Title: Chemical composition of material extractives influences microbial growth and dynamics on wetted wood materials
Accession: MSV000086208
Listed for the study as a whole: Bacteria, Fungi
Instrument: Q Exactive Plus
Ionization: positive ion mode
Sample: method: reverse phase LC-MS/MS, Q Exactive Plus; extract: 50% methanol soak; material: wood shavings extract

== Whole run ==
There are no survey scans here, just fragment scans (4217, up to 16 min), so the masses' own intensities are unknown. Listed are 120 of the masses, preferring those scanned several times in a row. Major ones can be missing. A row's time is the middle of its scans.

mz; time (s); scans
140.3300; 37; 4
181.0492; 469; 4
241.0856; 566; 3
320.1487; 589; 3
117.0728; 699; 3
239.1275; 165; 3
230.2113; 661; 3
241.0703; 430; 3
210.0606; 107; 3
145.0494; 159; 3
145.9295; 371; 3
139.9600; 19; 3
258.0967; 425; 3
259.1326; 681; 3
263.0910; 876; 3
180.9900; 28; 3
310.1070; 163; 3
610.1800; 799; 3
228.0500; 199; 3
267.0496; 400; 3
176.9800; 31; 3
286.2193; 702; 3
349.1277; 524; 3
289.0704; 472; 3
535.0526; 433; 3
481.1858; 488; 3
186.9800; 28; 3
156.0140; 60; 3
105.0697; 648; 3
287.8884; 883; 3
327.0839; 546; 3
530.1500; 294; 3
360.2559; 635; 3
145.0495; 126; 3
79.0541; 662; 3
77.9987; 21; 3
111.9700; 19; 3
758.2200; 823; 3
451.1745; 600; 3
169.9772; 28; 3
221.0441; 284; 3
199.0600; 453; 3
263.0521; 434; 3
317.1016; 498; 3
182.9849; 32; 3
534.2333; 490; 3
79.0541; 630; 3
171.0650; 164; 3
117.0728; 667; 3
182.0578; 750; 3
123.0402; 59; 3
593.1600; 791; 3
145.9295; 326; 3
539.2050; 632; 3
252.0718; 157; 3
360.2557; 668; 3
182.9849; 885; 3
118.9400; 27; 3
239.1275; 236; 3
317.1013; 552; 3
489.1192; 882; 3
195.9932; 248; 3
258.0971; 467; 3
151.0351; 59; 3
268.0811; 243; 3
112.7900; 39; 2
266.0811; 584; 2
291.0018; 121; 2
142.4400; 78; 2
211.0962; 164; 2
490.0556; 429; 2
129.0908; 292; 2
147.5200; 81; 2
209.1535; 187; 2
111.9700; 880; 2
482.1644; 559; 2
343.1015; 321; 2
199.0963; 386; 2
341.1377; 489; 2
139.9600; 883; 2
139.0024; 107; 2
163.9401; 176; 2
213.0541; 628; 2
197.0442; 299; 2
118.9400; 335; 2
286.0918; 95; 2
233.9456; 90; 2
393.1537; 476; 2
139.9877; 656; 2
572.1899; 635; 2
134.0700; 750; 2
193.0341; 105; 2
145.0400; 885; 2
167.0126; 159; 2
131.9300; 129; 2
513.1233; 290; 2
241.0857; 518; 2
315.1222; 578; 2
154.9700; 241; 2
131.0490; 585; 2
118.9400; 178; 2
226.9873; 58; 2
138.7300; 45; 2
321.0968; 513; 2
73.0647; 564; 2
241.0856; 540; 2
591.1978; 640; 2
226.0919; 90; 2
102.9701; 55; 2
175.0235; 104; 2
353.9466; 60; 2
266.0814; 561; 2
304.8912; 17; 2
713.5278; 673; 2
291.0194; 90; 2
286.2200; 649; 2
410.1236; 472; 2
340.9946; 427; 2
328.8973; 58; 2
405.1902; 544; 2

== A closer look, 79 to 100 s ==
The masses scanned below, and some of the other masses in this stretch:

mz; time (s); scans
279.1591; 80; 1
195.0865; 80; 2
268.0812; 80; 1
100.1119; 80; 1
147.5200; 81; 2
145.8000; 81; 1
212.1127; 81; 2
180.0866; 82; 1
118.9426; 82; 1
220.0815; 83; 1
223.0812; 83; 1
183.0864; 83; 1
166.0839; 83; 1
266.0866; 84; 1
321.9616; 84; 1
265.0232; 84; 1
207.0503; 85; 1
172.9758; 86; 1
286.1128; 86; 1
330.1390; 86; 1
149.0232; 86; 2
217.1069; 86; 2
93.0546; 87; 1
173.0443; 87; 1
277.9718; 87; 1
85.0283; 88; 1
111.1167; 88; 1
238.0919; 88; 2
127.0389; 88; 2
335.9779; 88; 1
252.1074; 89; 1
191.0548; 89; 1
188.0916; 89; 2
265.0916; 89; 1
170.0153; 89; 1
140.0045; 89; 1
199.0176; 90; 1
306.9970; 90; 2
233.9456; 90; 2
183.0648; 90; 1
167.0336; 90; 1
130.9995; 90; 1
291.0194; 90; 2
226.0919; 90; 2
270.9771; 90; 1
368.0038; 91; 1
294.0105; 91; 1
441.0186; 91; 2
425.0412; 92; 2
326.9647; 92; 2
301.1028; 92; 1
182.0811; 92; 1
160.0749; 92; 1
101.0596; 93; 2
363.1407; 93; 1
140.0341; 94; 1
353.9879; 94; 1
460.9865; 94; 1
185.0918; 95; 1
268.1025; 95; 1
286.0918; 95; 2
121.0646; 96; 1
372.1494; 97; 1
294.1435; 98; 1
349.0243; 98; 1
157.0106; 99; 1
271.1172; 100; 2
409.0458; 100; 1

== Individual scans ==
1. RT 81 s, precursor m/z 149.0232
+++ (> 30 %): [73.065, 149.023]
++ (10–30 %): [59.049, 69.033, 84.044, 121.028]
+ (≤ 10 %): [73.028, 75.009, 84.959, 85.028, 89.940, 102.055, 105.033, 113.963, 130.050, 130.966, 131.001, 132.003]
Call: Best ion formula, uncertain: C8H5O3+. A better scan would help confirm this.

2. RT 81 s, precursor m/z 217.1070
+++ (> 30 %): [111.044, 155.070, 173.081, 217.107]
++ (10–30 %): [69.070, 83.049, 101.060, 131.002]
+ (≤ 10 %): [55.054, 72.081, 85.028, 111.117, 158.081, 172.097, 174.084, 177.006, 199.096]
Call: Tentatively Lactone G (AA-DEG), O=C1CCCCC(=O)OCCOCCO1 (C10H16O5, [M+H]+).
Possible structures (probability):
Lactone G (AA-DEG), O=C1CCCCC(=O)OCCOCCO1 as [M+H]+ (65%)
bis(2-hydroxyethyl) hexanedioate, O=C(CCCCC(=O)OCCO)OCCO as [M+H-H2O]+ (7%)
6-[2-(2-hydroxyethoxy)ethoxy]-6-oxohexanoic acid, O=C(O)CCCCC(=O)OCCOCCO as [M+H-H2O]+ (6%)
something else (22%)
Peak formulas, by exact mass:
55.054: C4H7+
69.070: C5H9+
83.049: C5H7O+
85.028: C4H5O2+
101.060: C5H9O2+
111.044: C6H7O2+
111.117: C8H15+
155.070: C8H11O3+ (C2H6O2 lost)
173.081: C8H13O4+ (C2H4O lost)
199.096: C10H15O4+ (H2O lost)
217.107: C10H17O5+ precursor

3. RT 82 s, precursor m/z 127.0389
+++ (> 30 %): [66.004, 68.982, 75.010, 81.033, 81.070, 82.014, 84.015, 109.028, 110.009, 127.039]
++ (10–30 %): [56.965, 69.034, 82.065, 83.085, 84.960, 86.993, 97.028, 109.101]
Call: Composition C6H7O3+; not identified further. Much of the strong signal is not assigned to this ion.

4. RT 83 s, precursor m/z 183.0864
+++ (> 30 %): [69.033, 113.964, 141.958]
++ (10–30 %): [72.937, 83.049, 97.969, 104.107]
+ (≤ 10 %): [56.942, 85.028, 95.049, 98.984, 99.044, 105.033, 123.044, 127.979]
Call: Composition C6H15O6+; not identified further. Much of the strong signal is not assigned to this ion.

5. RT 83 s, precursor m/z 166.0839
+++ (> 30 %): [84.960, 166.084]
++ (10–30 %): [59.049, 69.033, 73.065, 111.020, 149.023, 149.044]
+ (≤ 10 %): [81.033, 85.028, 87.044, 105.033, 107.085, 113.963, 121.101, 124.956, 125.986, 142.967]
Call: Best ion formula, uncertain: C7H13NNaO2+. This ion alone may not settle the call.

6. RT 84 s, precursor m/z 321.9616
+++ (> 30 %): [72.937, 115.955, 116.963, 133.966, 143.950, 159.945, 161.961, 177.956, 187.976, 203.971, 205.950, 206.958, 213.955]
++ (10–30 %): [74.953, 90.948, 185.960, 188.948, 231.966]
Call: Reads as inorganic or metal-containing ion.

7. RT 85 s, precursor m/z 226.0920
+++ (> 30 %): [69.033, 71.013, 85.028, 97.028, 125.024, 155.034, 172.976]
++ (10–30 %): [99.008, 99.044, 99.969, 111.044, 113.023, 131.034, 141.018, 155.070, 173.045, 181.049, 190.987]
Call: C7H16NO7+; most likely C7H12O7 as [M+NH4]+. No structure assigned.
Peak formulas, by exact mass:
69.033: C4H5O+
71.013: C3H3O2+
85.028: C4H5O2+
97.028: C5H5O2+
99.008: C4H3O3+
99.044: C5H7O2+
111.044: C6H7O2+
113.023: C5H5O3+
125.024: C6H5O3+
131.034: C5H7O4+
141.018: C6H5O4+
155.034: C7H7O4+
173.045: C7H9O5+ (2 H2O + NH3 lost)

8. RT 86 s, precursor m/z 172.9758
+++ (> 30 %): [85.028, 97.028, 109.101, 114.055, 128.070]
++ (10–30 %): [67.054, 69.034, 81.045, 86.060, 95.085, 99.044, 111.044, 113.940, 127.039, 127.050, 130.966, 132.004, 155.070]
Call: Probably not a sample metabolite as such: iron adduct ion, FeC4H7NO3+. A better scan would help confirm this.

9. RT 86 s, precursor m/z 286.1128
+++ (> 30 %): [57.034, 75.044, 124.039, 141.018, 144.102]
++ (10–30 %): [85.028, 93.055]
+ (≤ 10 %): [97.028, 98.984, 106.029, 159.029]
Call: Best ion formula, uncertain: C9H20NO9+. A better scan would help confirm this.
Peak formulas, by exact mass:
57.034: C3H5O+
75.044: C3H7O2+
85.028: C4H5O2+
93.055: C3H9O3+
97.028: C5H5O2+
141.018: C6H5O4+
159.029: C6H7O5+

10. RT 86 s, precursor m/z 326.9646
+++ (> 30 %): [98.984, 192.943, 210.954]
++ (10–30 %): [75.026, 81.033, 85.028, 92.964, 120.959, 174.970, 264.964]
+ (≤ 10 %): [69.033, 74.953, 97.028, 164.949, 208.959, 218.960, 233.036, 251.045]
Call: Reads as inorganic or metal-containing ion.

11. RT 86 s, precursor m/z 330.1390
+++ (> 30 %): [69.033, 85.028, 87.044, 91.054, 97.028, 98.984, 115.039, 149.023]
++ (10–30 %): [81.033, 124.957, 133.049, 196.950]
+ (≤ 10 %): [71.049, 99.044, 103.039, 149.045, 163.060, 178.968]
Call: Best ion formula, uncertain: C11H24NO10+.
Possible structures for C11H20O10 [M+NH4]+ (probability):
Vicianose, OC1COC(OCC2OC(O)C(O)C(O)C2O)C(O)C1O (12%)
beta-Gal-(1->3)-Ara, OCC1OC(OC2C(O)COC(O)C2O)C(O)C(O)C1O (6%)
2-O-b-Galactopyranosyl-xylose, OCC1OC(OC2C(O)OCC(O)C2O)C(O)C(O)C1O (5%)
sambubiose, OCC1OC(O)C(OC2OCC(O)C(O)C2O)C(O)C1O (5%)
Galactose-beta-1,4-xylose, OCC1OC(OC2COC(O)C(O)C2O)C(O)C(O)C1O (4%)
something else (68%)
Peak formulas, by exact mass:
69.033: C4H5O+
71.049: C4H7O+
81.033: C5H5O+
85.028: C4H5O2+
87.044: C4H7O2+
91.054: C7H7+
97.028: C5H5O2+
99.044: C5H7O2+
103.039: C4H7O3+
115.039: C5H7O3+
133.049: C5H9O4+
149.023: C8H5O3+
149.045: C5H9O5+
163.060: C6H11O5+

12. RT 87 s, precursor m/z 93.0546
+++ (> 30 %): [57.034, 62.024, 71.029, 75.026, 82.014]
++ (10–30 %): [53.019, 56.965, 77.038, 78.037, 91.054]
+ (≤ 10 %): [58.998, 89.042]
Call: Composition C3H9O3+; not identified further. Much of the strong signal is not assigned to this ion.

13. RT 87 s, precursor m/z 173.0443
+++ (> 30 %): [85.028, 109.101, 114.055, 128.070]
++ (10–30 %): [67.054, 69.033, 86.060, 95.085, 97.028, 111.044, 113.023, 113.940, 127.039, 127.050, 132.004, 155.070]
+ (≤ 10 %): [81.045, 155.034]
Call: Comes out with scan 7, and the two masses fit one molecule, C7H12O7, as [M+NH4]+ there and [M+H-2H2O]+ here. The ion is then C7H9O5+.

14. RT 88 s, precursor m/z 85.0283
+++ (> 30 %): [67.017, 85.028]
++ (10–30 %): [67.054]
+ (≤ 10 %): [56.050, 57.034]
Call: C4H5O2+; most likely C4H4O2 as [M+H]+. No structure assigned.
Peak formulas, by exact mass:
57.034: C3H5O+ (CO lost)
67.017: C4H3O+ (H2O lost)
85.028: C4H5O2+ precursor

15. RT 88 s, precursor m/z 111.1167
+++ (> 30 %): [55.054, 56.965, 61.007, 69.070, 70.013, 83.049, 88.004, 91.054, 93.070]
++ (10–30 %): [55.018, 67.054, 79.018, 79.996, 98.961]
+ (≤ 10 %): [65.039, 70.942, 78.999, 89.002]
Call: Best ion formula, uncertain: C8H15+. This spectrum alone may not be enough to confirm it.

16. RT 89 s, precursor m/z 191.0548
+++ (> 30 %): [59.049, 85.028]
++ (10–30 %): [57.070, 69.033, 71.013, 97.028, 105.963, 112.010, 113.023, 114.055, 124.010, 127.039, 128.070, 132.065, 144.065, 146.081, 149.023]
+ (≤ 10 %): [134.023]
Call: Appears at about the same time as scan 7, and the two masses fit one molecule, C7H12O7, as [M+NH4]+ there and [M+H-H2O]+ here. That would make the ion C7H11O6+.
Peak formulas, by exact mass:
57.070: C4H9+
59.049: C3H7O+
69.033: C4H5O+
71.013: C3H3O2+
85.028: C4H5O2+
97.028: C5H5O2+ (C2H6O4 lost)
113.023: C5H5O3+ (C2H6O3 lost)
127.039: C6H7O3+ (CH2O2 + H2O lost)

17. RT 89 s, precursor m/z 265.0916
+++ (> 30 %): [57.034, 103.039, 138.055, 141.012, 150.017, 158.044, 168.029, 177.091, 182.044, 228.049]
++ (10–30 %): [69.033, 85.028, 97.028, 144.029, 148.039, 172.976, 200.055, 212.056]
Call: Composition C10H17O8+; not identified further. A better scan would help confirm this. Much of the strong signal is not assigned to this ion.

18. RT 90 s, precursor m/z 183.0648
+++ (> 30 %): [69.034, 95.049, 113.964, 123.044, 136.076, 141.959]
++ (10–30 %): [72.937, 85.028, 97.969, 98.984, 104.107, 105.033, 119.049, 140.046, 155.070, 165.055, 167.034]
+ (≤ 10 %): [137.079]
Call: C9H11O4+; most likely C9H10O4 as [M+H]+. No structure assigned.
Possible structures for C9H10O4 [M+H]+ (probability):
Syringaldehyde, COc1cc(C=O)cc(OC)c1O (18%)
something else (82%)
Peak formulas, by exact mass:
69.034: C4H5O+
85.028: C4H5O2+ (C5H6O2 lost)
95.049: C6H7O+ (C3H4O3 lost)
105.033: C7H5O+ (C2H6O3 lost)
119.049: C8H7O+ (CH2O2 + H2O lost)
123.044: C7H7O2+ (C2H4O2 lost)
155.070: C8H11O3+ (CO lost)
165.055: C9H9O3+ (H2O lost)
167.034: C8H7O4+ (CH4 lost)

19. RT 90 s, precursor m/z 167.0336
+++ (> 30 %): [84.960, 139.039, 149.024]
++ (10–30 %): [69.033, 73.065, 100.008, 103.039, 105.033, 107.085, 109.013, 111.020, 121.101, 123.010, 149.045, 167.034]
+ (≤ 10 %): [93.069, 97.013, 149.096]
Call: Composition C8H7O4+; not identified further.

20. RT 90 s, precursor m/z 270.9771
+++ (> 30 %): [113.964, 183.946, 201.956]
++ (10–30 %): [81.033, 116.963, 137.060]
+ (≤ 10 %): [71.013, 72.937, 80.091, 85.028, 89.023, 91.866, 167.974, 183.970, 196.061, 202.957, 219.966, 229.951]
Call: Reads as inorganic or metal-containing ion.

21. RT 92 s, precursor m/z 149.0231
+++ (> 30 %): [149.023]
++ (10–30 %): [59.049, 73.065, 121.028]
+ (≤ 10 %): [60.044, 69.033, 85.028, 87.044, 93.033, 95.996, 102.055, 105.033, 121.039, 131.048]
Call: Composition C8H5O3+; not identified further. A better scan would help confirm this.

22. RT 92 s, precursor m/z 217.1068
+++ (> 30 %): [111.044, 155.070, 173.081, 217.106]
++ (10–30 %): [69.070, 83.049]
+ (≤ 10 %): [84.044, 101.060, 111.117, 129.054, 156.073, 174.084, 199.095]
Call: Tentatively Lactone G (AA-DEG), O=C1CCCCC(=O)OCCOCCO1 (C10H16O5, [M+H]+).
Possible structures (probability):
Lactone G (AA-DEG), O=C1CCCCC(=O)OCCOCCO1 as [M+H]+ (66%)
bis(2-hydroxyethyl) hexanedioate, O=C(CCCCC(=O)OCCO)OCCO as [M+H-H2O]+ (7%)
6-[2-(2-hydroxyethoxy)ethoxy]-6-oxohexanoic acid, O=C(O)CCCCC(=O)OCCOCCO as [M+H-H2O]+ (6%)
something else (21%)
Peak formulas, by exact mass:
69.070: C5H9+
83.049: C5H7O+
101.060: C5H9O2+
111.044: C6H7O2+
111.117: C8H15+
129.054: C6H9O3+ (C4H8O2 lost)
155.070: C8H11O3+ (C2H6O2 lost)
173.081: C8H13O4+ (C2H4O lost)
199.095: C10H15O4+ (H2O lost)
217.106: C10H17O5+ precursor

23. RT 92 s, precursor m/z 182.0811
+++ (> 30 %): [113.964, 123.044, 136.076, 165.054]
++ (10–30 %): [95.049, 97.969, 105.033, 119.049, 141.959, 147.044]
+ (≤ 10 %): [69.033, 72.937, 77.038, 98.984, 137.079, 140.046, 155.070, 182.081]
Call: [M+H]+ of C9H11NO3, probably Tyrosine, NC(Cc1ccc(O)cc1)C(=O)O.
Possible structures for C9H11NO3 [M+H]+ (probability):
Tyrosine, NC(Cc1ccc(O)cc1)C(=O)O (73%)
something else (27%)
Peak formulas, by exact mass:
69.033: C4H5O+
77.038: C6H5+ phenyl
95.049: C6H7O+ (C3H5NO2 lost)
105.033: C7H5O+ (C2H7NO2 lost)
119.049: C8H7O+ (CH5NO2 lost)
123.044: C7H7O2+ (C2H5NO lost)
136.076: C8H10NO+ tyrosine immonium
147.044: C9H7O2+ (H2O + NH3 lost)
155.070: C8H11O3+ (HCN lost)
165.054: C9H9O3+ (NH3 lost)
182.081: C9H12NO3+ precursor

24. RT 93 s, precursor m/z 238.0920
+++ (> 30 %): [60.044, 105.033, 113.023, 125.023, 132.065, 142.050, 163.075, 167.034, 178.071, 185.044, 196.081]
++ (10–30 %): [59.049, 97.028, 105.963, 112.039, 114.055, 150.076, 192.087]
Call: Best ion formula, uncertain: C8H16NO7+.
Possible structures for C8H15NO7 [M+H]+ (probability):
N-acetyl-glucosaminic acid, CC(=O)NC(C(=O)O)C(O)C(O)C(O)CO (46%)
8-Amino-3,8-dideoxy-manno-octulosonate, NCC(O)C1OC(O)(C(=O)O)CC(O)C1O (6%)
something else (48%)
Peak formulas, by exact mass:
59.049: C3H7O+
60.044: C2H6NO+
97.028: C5H5O2+
105.033: C7H5O+
112.039: C5H6NO2+
113.023: C5H5O3+
114.055: C5H8NO2+
125.023: C6H5O3+
132.065: C5H10NO3+
142.050: C6H8NO3+
150.076: C5H12NO4+ (C3H4O3 lost)
167.034: C8H7O4+
178.071: C6H12NO5+ (C2H4O2 lost)
185.044: C8H9O5+ (2 H2O + NH3 lost)
192.087: C7H14NO5+ (CH2O2 lost)
196.081: C6H14NO6+ (C2H2O lost)

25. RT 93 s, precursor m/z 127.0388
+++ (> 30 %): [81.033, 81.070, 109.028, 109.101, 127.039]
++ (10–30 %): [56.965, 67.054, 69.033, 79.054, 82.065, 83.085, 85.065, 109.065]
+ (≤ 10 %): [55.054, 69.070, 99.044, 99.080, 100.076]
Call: Composition C6H7O3+; not identified further.

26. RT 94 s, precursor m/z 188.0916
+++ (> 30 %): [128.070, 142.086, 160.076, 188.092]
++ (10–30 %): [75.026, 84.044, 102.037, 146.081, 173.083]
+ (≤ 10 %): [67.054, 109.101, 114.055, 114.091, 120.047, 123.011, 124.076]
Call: Composition C8H14NO4+; not identified further.
Peak formulas, by exact mass:
67.054: C5H7+
84.044: C4H6NO+
114.055: C5H8NO2+ (C3H6O2 lost)
114.091: C6H12NO+ (C2H2O3 lost)
124.076: C7H10NO+ (CH2O2 + H2O lost)
128.070: C6H10NO2+ (C2H4O2 lost)
142.086: C7H12NO2+ (CH2O2 lost)
146.081: C6H12NO3+ (C2H2O lost)
188.092: C8H14NO4+ precursor

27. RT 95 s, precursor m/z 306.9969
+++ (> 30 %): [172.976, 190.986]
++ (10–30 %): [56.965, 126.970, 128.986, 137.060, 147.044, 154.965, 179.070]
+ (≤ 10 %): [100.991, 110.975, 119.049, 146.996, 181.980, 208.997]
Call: Reads as inorganic or metal-containing ion.

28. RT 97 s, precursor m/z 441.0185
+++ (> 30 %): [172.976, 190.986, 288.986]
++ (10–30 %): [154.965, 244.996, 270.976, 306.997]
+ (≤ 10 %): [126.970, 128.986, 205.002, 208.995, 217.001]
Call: Reads as inorganic or metal-containing ion.

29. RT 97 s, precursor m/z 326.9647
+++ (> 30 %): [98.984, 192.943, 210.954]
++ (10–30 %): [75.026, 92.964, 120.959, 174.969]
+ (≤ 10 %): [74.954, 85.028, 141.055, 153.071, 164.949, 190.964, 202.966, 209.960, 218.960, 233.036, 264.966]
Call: Reads as inorganic or metal-containing ion.

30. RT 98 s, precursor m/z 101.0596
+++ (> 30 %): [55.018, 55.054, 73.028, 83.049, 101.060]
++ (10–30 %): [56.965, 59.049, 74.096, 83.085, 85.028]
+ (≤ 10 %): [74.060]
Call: C5H9O2+; most likely C5H8O2 as [M+H]+. No structure assigned. A better scan would help confirm this.
Possible structures for C5H8O2 [M+H]+ (probability):
5-valerolactone, O=C1CCCCO1 (18%)
2(3H)-Furanone, dihydro-3-methyl-, (R)-, CC1CCOC1=O (7%)
CC1COC(=O)C1 (4%)
Gamma-Valerolactone, CC1CCC(=O)O1 (3%)
Tiglic acid, CC=C(C)C(=O)O (3%)
something else (65%)
Peak formulas, by exact mass:
55.018: C3H3O+ (C2H6O lost)
55.054: C4H7+ (CH2O2 lost)
59.049: C3H7O+ (C2H2O lost)
73.028: C3H5O2+ (C2H4 lost)
83.049: C5H7O+ (H2O lost)
85.028: C4H5O2+ (CH4 lost)
101.060: C5H9O2+ precursor

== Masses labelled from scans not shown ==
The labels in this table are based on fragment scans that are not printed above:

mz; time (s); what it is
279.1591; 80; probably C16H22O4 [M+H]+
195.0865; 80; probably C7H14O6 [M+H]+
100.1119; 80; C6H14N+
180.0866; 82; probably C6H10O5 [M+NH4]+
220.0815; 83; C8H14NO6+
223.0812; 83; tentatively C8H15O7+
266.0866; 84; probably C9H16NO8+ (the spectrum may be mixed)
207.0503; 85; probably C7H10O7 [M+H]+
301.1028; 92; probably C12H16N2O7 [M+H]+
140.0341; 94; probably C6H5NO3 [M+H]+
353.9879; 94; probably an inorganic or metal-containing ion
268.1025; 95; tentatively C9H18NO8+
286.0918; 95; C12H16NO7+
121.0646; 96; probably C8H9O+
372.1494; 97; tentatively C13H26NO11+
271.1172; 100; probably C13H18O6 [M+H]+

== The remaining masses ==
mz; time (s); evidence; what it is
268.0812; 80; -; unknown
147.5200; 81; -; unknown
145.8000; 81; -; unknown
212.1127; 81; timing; probably [M+NH4]+ of the molecule that gives 195.0865 (C7H14O6)
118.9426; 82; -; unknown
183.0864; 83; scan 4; probably C6H15O6+ (the spectrum may be mixed)
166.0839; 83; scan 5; tentatively C7H13NNaO2+
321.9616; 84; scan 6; probably an inorganic or metal-containing ion
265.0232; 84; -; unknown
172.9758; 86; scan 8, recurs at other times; probably an iron adduct ion (perhaps background, or a peak's tail)
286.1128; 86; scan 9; tentatively C9H20NO9+
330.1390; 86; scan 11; tentatively C11H24NO10+
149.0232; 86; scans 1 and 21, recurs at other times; tentatively C8H5O3+ (perhaps background, or a peak's tail)
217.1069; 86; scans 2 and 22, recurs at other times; tentatively Lactone G (AA-DEG), C10H16O5 [M+H]+, usually a lab contaminant (perhaps background, or a peak's tail)
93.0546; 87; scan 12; probably C3H9O3+ (the spectrum may be mixed)
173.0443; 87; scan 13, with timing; probably [M+H-2H2O]+ of the molecule that gives 226.0919 (C7H12O7)
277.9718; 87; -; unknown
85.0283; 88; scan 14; probably C4H4O2 [M+H]+
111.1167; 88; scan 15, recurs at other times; tentatively C8H15+ (perhaps background, or a peak's tail)
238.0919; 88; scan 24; tentatively C8H16NO7+
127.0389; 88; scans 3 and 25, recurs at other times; probably C6H7O3+ (the spectrum may be mixed) (perhaps background, or a peak's tail)
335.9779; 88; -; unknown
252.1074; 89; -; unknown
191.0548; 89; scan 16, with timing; probably [M+H-H2O]+ of the molecule that gives 226.0919 (C7H12O7)
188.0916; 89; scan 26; C8H14NO4+
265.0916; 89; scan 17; probably C10H17O8+ (the spectrum may be mixed)
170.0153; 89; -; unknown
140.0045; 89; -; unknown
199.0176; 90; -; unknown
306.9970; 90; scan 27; probably an inorganic or metal-containing ion
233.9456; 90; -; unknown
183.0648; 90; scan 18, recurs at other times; probably C9H10O4 [M+H]+ (perhaps background, or a peak's tail)
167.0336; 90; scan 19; probably C8H7O4+
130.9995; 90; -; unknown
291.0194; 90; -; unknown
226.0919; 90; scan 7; probably C7H12O7 [M+NH4]+
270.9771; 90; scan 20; probably an inorganic or metal-containing ion
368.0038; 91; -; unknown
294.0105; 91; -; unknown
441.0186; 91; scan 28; probably an inorganic or metal-containing ion
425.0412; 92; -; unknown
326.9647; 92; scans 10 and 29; probably an inorganic or metal-containing ion
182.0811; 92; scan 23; likely Tyrosine, C9H11NO3 [M+H]+
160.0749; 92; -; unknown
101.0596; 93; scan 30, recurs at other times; probably C5H8O2 [M+H]+ (perhaps background, or a peak's tail)
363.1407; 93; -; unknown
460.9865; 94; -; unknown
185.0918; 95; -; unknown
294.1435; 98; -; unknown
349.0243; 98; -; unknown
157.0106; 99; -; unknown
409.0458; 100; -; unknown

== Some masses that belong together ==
- At 80 s, 2 masses probably come from one molecule, C7H14O6: 195.0865 [M+H]+ and 212.1127 [M+NH4]+.
- At 90 s, 3 masses probably come from one molecule, C7H12O7: 226.0919 [M+NH4]+, 191.0548 [M+H-H2O]+ and 173.0443 [M+H-2H2O]+.